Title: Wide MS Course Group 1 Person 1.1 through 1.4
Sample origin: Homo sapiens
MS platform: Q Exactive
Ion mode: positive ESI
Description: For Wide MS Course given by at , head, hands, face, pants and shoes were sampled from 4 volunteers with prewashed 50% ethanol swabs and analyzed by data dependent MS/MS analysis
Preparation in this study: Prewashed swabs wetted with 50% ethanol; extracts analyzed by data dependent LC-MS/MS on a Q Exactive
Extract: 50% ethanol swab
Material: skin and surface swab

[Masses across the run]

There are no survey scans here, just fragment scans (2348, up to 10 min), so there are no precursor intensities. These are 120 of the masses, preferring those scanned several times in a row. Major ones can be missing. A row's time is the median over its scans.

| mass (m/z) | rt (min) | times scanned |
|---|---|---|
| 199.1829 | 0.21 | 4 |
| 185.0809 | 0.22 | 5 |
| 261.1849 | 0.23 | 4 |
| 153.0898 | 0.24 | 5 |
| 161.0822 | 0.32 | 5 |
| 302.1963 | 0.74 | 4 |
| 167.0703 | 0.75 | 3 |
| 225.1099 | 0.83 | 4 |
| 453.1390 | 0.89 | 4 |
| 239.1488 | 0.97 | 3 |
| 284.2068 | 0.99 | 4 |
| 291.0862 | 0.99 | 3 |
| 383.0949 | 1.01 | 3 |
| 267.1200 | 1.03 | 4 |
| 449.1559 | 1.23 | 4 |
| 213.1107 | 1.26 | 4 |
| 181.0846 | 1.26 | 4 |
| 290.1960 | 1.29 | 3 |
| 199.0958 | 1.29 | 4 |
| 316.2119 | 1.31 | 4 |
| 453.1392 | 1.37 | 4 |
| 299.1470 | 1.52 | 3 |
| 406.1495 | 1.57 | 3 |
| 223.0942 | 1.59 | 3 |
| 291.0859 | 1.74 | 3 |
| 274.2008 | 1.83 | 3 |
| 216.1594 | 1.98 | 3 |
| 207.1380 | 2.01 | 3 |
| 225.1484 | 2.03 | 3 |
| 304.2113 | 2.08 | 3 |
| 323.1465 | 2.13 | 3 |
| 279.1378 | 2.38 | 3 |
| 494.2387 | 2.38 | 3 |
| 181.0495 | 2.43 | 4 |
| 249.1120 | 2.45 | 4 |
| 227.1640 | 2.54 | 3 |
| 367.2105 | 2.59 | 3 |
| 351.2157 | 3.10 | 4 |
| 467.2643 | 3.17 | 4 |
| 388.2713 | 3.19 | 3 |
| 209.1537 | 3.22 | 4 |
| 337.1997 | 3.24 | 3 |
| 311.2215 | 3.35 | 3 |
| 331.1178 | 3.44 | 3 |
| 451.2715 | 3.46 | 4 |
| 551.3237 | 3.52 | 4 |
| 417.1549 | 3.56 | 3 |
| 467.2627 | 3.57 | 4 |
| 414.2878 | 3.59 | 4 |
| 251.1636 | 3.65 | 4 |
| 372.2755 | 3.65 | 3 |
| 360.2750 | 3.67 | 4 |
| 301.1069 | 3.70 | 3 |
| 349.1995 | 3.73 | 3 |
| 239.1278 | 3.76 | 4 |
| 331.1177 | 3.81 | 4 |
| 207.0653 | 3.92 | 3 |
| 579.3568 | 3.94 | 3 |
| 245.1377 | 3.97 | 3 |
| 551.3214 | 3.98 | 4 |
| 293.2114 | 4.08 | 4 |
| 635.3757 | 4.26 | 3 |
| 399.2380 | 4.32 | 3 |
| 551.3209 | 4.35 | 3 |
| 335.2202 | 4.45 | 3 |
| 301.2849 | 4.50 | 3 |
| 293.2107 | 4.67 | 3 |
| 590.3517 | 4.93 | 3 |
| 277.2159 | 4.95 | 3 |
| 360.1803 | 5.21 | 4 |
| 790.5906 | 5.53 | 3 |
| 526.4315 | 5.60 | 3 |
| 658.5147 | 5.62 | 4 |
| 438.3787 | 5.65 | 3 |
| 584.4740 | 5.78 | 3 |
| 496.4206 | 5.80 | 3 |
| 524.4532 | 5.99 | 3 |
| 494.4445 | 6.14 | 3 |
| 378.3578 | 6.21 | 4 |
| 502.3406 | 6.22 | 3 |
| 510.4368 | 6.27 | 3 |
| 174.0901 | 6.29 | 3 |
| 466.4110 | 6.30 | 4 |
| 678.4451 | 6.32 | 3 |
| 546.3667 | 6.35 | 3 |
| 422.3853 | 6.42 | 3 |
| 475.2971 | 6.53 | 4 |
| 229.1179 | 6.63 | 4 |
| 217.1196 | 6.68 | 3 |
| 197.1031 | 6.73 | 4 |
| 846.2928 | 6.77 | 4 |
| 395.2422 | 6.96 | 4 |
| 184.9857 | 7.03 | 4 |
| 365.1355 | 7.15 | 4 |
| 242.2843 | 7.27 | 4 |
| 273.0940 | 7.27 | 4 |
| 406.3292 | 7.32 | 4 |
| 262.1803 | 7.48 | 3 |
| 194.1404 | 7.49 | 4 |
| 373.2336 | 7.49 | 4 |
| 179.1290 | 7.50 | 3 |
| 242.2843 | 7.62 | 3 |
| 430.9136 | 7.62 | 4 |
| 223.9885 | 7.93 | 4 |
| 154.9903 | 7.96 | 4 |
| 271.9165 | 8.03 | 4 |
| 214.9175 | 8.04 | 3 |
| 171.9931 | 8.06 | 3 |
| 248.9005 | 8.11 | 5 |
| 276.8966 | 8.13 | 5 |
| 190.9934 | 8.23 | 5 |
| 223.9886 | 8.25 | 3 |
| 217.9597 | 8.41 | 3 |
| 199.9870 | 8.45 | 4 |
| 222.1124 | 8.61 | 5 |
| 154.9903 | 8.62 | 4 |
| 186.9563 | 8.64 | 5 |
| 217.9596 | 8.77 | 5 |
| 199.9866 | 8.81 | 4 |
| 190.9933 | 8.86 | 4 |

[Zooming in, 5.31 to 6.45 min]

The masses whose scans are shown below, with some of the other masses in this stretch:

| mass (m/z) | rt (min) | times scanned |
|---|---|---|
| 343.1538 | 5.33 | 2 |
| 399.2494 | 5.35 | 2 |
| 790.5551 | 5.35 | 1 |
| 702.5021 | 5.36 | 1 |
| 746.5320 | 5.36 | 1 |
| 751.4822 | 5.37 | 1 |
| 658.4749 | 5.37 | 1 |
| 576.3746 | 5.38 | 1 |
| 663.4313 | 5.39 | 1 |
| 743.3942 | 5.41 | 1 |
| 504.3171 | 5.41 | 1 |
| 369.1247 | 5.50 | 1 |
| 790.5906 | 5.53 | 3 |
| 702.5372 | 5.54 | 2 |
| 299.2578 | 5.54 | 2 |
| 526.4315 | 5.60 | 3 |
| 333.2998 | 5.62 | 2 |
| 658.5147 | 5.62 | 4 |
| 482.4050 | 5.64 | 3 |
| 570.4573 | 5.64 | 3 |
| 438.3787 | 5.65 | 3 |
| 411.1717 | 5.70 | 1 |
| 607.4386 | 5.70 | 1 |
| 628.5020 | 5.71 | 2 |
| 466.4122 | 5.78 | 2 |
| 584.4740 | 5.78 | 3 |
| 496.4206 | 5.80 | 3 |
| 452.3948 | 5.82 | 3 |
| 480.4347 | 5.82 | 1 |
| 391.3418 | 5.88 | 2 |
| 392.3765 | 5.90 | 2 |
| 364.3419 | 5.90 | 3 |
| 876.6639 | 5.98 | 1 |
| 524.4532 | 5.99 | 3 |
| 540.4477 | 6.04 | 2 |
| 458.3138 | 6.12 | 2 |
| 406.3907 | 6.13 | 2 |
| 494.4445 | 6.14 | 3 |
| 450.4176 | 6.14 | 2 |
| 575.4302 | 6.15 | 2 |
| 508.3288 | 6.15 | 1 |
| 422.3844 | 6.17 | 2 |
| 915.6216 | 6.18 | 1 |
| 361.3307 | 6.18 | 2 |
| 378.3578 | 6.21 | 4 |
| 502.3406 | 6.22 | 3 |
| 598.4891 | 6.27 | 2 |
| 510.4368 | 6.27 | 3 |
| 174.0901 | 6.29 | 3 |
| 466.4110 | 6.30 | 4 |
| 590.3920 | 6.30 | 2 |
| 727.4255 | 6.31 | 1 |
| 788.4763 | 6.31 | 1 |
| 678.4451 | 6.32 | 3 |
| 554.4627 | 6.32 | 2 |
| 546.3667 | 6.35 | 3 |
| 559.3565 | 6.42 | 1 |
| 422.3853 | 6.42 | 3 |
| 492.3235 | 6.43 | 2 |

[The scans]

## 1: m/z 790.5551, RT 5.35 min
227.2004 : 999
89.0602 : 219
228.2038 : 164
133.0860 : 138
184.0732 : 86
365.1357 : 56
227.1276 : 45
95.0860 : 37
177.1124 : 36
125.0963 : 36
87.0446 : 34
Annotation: Tentatively CCCCCCCCCCCC(=O)OCCOCCOCCOCCOCCOCCOCCOCCOCCOCCOCCOCCOCCO or a related isomer (C38H76O15, [M+NH4]+). This scan alone may not settle the call. (p = 0.55).
Assigned peaks:
89.0602: C4H9O2+
133.0860: C6H13O3+
227.1276: C12H19O4+
227.2004: C14H27O2+

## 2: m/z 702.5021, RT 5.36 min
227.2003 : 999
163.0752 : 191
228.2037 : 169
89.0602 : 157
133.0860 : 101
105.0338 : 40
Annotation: Likely CCCCCCCCCCCC(=O)OCCOCCOCCOCCOCCOCCOCCOCCOCCOCCOCCO or a close isomer (C34H68O13, [M+NH4]+). (p = 0.74). Class: Fatty Acyls.
Assigned peaks:
89.0602: C4H9O2+
105.0338: C7H5O+
133.0860: C6H13O3+
163.0752: C10H11O2+
227.2003: C14H27O2+

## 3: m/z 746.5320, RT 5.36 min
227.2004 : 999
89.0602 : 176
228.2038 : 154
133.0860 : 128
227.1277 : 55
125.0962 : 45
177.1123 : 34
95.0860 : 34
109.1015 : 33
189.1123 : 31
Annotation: Ranked ion formulas (unconfirmed): C40H77NO9P+, score 0.72. The first would be C40H76NO9P as [M+H]+. Assuming C40H77NO9P+: fragment formulas: 227.2004 C14H27O2+, 227.1277 C12H19O4+.

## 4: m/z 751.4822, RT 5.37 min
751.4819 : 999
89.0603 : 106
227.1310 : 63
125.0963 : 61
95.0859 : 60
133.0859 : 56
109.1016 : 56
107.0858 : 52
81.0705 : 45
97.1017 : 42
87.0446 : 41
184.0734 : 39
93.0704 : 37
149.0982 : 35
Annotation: Fragments with one fitting formula: 133.0859 C6H13O3+, 109.1016 C8H13+, 107.0858 C8H11+, 97.1017 C7H13+, 95.0859 C7H11+, 93.0704 C7H9+, 89.0603 C4H9O2+, 87.0446 C4H7O2+, 81.0705 C6H9+. Often a marker: 133.0859 (polyethylene glycol unit), 89.0603 (polyethylene glycol unit); isomers are possible.

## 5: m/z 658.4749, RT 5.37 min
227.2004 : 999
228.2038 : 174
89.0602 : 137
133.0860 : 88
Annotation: Tentatively CCCCCCCCCCCC(=O)OCCOCCOCCOCCOCCOCCOCCOCCOCCOCCO or a related isomer (C32H64O12, [M+NH4]+). (p = 0.69). Class: Fatty Acyls.
Assigned peaks:
89.0602: C4H9O2+
133.0860: C6H13O3+
227.2004: C14H27O2+

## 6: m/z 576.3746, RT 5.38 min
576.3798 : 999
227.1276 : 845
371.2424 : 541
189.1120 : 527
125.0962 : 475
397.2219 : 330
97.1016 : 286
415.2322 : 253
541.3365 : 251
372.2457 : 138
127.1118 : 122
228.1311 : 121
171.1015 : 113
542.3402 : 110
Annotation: Fragments with one fitting formula: 127.1118 C8H15O+, 97.1016 C7H13+.

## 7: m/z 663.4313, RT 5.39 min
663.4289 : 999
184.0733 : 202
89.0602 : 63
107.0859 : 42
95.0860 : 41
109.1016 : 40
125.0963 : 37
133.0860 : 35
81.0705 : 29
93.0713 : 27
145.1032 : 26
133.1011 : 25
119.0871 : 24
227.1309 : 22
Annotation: Comes out with scan 5, and the two masses fit one molecule, C32H64O12, as [M+NH4]+ there and [M+Na]+ here. Without that clue: Fragments with one fitting formula: 133.1011 C10H13+, 133.0860 C6H13O3+, 109.1016 C8H13+, 107.0859 C8H11+, 95.0860 C7H11+, 89.0602 C4H9O2+, 81.0705 C6H9+. Often a marker: 133.0860 (polyethylene glycol unit), 89.0602 (polyethylene glycol unit); isomers are possible.

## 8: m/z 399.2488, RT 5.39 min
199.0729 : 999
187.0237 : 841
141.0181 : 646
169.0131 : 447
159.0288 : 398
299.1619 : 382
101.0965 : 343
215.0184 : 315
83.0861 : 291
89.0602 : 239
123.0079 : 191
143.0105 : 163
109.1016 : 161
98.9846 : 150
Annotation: Likely Tri(butoxyethyl)phosphate, CCCCOCCOP(=O)(OCCOCCCC)OCCOCCCC or a close isomer (C18H39O7P, [M+H]+). This scan alone may not settle the call. (p = 0.75).
Assigned peaks:
83.0861: C6H11+
89.0602: C4H9O2+
98.9846: H4O4P+
101.0965: C6H13O+
109.1016: C8H13+
141.0181: C6H5O4+
143.0105: C2H8O5P+
199.0729: C6H16O5P+
299.1619: C12H28O6P+
Candidates for C18H39O7P [M+H]+, with the chance of each:
Tri(butoxyethyl)phosphate, CCCCOCCOP(=O)(OCCOCCCC)OCCOCCCC 0.42
not listed 0.58

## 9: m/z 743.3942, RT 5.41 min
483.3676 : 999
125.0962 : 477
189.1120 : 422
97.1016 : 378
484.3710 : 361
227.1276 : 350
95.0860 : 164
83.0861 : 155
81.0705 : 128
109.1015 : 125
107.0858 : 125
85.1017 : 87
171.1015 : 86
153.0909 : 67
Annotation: Tentatively the lipid PI 25:1;O2 (C34H63O15P, [M+H]+). This scan alone may not settle the call. (p = 0.59).
Assigned peaks:
81.0705: C6H9+
83.0861: C6H11+
85.1017: C6H13+
95.0860: C7H11+
97.1016: C7H13+
107.0858: C8H11+
109.1015: C8H13+
153.0909: C9H13O2+
171.1015: C9H15O3+
189.1120: C9H17O4+
227.1276: C12H19O4+
483.3676: C28H51O6+

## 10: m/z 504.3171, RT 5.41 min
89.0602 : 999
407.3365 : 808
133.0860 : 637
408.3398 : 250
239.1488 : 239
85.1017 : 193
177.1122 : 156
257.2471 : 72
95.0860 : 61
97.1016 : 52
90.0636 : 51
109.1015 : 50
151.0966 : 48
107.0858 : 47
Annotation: Likely C12-alkyl-5-ethoxy-sulfate, CCCCCCCCCCCCOCCOCCOCCOCCOCCOS(=O)(=O)O or a close isomer (C22H46O9S, [M+NH4]+). (p = 0.72). Class: Organic sulfuric acids and derivatives.
Assigned peaks:
85.1017: C6H13+
89.0602: C4H9O2+
95.0860: C7H11+
97.1016: C7H13+
107.0858: C8H11+
109.1015: C8H13+
133.0860: C6H13O3+
151.0966: C6H15O4+
177.1122: C8H17O4+
239.1488: C10H23O6+
257.2471: C16H33O2+
407.3365: C22H47O6+ (H3NO3S lost)

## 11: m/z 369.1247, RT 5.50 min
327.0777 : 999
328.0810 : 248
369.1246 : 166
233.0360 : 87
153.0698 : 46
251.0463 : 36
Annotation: Ranked ion formulas (unconfirmed): C21H22O4P+, score 0.76; C22H22ClO3+, score 0.21. The first would be C21H21O4P as [M+H]+. Assuming C21H22O4P+: peaks explained: 327.0777 C18H16O4P+, 233.0360 C12H10O3P+, 153.0698 C12H9+. Precursor loses C3H6 to 327.0777.

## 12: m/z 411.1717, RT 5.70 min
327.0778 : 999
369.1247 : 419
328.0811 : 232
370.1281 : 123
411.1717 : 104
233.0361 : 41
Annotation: Likely formula C24H27O4P ([M+H]+, ion C24H28O4P+). (p = 0.99). Class: Organic phosphoric acids and derivatives.
Assigned peaks:
233.0361: C12H10O3P+
327.0778: C18H16O4P+ (C6H12 lost)
369.1247: C21H22O4P+ (C3H6 lost)
411.1717: C24H28O4P+ (precursor)
Candidates for C24H27O4P [M+H]+, with the chance of each:
Bis(2-isopropylphenyl) phenyl phosphate, CC(C)c1ccccc1OP(=O)(Oc1ccccc1)Oc1ccccc1C(C)C 0.18
not listed 0.82

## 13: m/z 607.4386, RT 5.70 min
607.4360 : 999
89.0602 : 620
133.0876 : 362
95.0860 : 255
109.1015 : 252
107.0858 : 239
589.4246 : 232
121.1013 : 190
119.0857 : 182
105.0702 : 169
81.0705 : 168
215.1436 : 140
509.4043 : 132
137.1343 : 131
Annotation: Fragments with one fitting formula: 121.1013 C9H13+, 119.0857 C9H11+, 109.1015 C8H13+, 107.0858 C8H11+, 105.0702 C8H9+, 95.0860 C7H11+, 89.0602 C4H9O2+, 81.0705 C6H9+. Often a marker: 89.0602 (polyethylene glycol unit); isomers are possible.

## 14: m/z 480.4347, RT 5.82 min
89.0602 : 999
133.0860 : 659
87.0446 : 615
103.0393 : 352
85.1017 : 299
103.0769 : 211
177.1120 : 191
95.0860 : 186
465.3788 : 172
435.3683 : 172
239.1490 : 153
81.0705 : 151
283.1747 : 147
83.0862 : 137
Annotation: Fragments with one fitting formula: 133.0860 C6H13O3+, 103.0393 C4H7O3+, 95.0860 C7H11+, 89.0602 C4H9O2+, 87.0446 C4H7O2+, 85.1017 C6H13+, 83.0862 C6H11+, 81.0705 C6H9+. Often a marker: 133.0860 (polyethylene glycol unit), 89.0602 (polyethylene glycol unit); isomers are possible.

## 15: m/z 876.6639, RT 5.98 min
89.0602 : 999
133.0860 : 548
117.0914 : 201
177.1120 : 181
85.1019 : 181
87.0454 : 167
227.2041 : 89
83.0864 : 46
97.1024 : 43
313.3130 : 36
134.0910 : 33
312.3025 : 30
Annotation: Tentatively CCCCCCCCCCCCCCCCOCCOCCOCCOCCOCCOCCOCCOCCOCCOCCOCCOCCOCCOCCO or a related isomer (C44H90O15, [M+NH4]+). (p = 0.52). Class: Organooxygen compounds.
Assigned peaks:
83.0864: C6H11+
85.1019: C6H13+
89.0602: C4H9O2+
117.0914: C6H13O2+
133.0860: C6H13O3+
177.1120: C8H17O4+
Candidates for C44H90O15 [M+NH4]+, with the chance of each:
CCCCCCCCCCCCCCCCOCCOCCOCCOCCOCCOCCOCCOCCOCCOCCOCCOCCOCCOCCO 0.43
not listed 0.57

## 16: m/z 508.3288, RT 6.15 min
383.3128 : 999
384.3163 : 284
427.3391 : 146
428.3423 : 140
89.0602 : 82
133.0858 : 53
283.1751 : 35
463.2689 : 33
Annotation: Fragments with one fitting formula: 133.0858 C6H13O3+, 89.0602 C4H9O2+.

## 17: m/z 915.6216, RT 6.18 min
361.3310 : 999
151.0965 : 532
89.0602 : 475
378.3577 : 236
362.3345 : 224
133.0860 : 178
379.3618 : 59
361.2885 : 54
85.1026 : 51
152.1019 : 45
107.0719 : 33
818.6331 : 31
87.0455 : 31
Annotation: Fragments with one fitting formula: 133.0860 C6H13O3+, 89.0602 C4H9O2+. Often a marker: 133.0860 (polyethylene glycol unit), 89.0602 (polyethylene glycol unit); isomers are possible.

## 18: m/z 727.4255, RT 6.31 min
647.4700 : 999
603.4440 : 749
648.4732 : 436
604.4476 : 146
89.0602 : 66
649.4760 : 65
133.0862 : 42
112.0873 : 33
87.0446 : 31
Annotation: Precursor loses SO3 to 647.4700. Fragments with one fitting formula: 89.0602 C4H9O2+.

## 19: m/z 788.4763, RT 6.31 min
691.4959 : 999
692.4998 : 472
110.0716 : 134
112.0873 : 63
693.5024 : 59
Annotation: Fragments with one fitting formula: 112.0873 C5H10N3+, 110.0716 C5H8N3+.

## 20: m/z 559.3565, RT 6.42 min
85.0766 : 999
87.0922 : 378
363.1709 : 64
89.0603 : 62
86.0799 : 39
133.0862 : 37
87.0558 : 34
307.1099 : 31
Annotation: Fragments with one fitting formula: 89.0603 C4H9O2+, 87.0922 C4H11N2+, 85.0766 C4H9N2+.

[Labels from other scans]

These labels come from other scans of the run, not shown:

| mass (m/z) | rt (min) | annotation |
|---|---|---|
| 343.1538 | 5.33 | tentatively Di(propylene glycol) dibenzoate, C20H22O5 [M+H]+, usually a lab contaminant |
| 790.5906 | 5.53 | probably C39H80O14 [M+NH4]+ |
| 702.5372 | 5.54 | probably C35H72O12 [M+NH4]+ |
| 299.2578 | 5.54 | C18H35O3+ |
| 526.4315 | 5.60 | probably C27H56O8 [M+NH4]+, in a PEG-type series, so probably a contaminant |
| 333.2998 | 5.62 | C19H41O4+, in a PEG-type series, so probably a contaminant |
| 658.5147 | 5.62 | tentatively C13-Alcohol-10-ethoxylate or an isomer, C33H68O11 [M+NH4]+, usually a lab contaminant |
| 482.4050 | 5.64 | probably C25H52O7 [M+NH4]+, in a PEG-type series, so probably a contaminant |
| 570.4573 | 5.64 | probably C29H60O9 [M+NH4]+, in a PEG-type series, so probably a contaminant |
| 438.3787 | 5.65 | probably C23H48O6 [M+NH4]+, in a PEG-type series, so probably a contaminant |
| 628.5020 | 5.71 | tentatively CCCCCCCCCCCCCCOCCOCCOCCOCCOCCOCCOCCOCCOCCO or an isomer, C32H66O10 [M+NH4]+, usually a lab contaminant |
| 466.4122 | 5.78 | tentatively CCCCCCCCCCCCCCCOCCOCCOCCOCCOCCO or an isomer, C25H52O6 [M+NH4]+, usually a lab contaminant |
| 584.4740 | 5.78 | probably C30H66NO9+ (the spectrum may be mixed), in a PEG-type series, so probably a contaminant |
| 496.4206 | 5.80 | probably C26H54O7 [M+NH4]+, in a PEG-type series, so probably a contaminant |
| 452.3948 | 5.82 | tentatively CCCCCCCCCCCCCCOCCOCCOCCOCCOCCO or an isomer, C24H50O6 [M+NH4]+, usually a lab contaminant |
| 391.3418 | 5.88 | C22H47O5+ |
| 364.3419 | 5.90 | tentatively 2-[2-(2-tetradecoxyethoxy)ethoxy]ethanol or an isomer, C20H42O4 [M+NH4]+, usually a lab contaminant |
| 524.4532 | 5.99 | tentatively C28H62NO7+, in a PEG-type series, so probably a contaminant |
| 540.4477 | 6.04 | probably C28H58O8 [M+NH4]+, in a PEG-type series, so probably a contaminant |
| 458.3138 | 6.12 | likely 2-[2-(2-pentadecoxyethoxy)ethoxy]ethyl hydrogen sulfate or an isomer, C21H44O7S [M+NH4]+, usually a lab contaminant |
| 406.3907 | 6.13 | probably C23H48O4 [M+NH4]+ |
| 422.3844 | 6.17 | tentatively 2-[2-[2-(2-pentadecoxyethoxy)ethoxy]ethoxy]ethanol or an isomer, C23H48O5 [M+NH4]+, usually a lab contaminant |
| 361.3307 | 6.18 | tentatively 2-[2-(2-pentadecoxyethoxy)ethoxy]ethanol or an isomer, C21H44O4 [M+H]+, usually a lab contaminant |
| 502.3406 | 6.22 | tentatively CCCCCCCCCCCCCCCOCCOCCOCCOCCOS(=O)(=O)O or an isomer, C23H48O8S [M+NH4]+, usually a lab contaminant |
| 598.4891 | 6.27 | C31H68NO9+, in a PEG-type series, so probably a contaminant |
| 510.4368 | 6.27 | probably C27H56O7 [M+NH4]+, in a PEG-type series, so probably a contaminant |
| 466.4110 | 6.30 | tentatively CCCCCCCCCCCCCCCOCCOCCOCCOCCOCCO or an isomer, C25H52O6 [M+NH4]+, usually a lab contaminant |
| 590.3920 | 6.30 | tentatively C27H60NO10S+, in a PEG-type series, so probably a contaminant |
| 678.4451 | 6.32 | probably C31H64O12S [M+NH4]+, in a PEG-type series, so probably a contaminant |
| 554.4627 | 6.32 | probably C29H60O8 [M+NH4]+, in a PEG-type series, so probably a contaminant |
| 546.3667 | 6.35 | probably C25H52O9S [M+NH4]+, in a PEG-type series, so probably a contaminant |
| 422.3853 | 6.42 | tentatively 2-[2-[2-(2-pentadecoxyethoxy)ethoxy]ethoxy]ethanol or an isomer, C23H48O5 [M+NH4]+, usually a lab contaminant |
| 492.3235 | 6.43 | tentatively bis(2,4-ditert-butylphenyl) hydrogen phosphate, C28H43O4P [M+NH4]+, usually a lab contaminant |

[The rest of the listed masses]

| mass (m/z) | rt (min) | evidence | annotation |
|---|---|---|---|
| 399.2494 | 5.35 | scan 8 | likely Tri(butoxyethyl)phosphate or an isomer, C18H39O7P [M+H]+, usually a lab contaminant |
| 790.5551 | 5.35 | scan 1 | tentatively CCCCCCCCCCCC(=O)OCCOCCOCCOCCOCCOCCOCCOCCOCCOCCOCCOCCOCCO or an isomer, C38H76O15 [M+NH4]+, usually a lab contaminant |
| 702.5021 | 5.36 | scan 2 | likely CCCCCCCCCCCC(=O)OCCOCCOCCOCCOCCOCCOCCOCCOCCOCCOCCO or an isomer, C34H68O13 [M+NH4]+, usually a lab contaminant |
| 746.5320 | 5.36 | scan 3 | unassigned |
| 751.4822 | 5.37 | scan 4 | unassigned |
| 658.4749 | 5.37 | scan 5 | tentatively CCCCCCCCCCCC(=O)OCCOCCOCCOCCOCCOCCOCCOCCOCCOCCO or an isomer, C32H64O12 [M+NH4]+, usually a lab contaminant |
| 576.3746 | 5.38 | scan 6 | unassigned |
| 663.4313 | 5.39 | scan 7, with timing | probably [M+Na]+ of the molecule that gives 658.4749 (C32H64O12), usually a lab contaminant |
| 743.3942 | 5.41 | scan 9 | tentatively PI 25:1;O2, C34H63O15P [M+H]+ |
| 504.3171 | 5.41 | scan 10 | likely C12-alkyl-5-ethoxy-sulfate or an isomer, C22H46O9S [M+NH4]+, usually a lab contaminant |
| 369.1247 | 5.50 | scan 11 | unassigned |
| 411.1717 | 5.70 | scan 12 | probably C24H27O4P [M+H]+ |
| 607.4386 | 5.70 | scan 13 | unassigned |
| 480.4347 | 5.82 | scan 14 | unassigned |
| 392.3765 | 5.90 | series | probably an ethoxylated polymer, in a series with steps of C2H4O |
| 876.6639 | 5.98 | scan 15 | tentatively CCCCCCCCCCCCCCCCOCCOCCOCCOCCOCCOCCOCCOCCOCCOCCOCCOCCOCCOCCO or an isomer, C44H90O15 [M+NH4]+, usually a lab contaminant |
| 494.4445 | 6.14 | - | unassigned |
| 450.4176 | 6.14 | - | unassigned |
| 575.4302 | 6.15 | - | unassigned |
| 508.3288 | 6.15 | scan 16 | unassigned |
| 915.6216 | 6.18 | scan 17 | unassigned |
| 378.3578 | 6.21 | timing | probably [M+NH4]+ of the molecule that gives 361.3307 (tentatively 2-[2-(2-pentadecoxyethoxy)ethoxy]ethanol or an isomer), usually a lab contaminant |
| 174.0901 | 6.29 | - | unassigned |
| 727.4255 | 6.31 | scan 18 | unassigned |
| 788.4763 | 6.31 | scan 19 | unassigned |
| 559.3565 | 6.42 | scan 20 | unassigned |

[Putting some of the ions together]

- At 5.37 min, 2 masses probably come from one molecule, tentatively CCCCCCCCCCCC(=O)OCCOCCOCCOCCOCCOCCOCCOCCOCCOCCO or an isomer (C32H64O12), usually a lab contaminant: 658.4749 [M+NH4]+ and 663.4313 [M+Na]+.
- At 6.18 min, 2 masses probably come from one molecule, tentatively 2-[2-(2-pentadecoxyethoxy)ethoxy]ethanol or an isomer (C21H44O4), usually a lab contaminant: 361.3307 [M+H]+ and 378.3578 [M+NH4]+.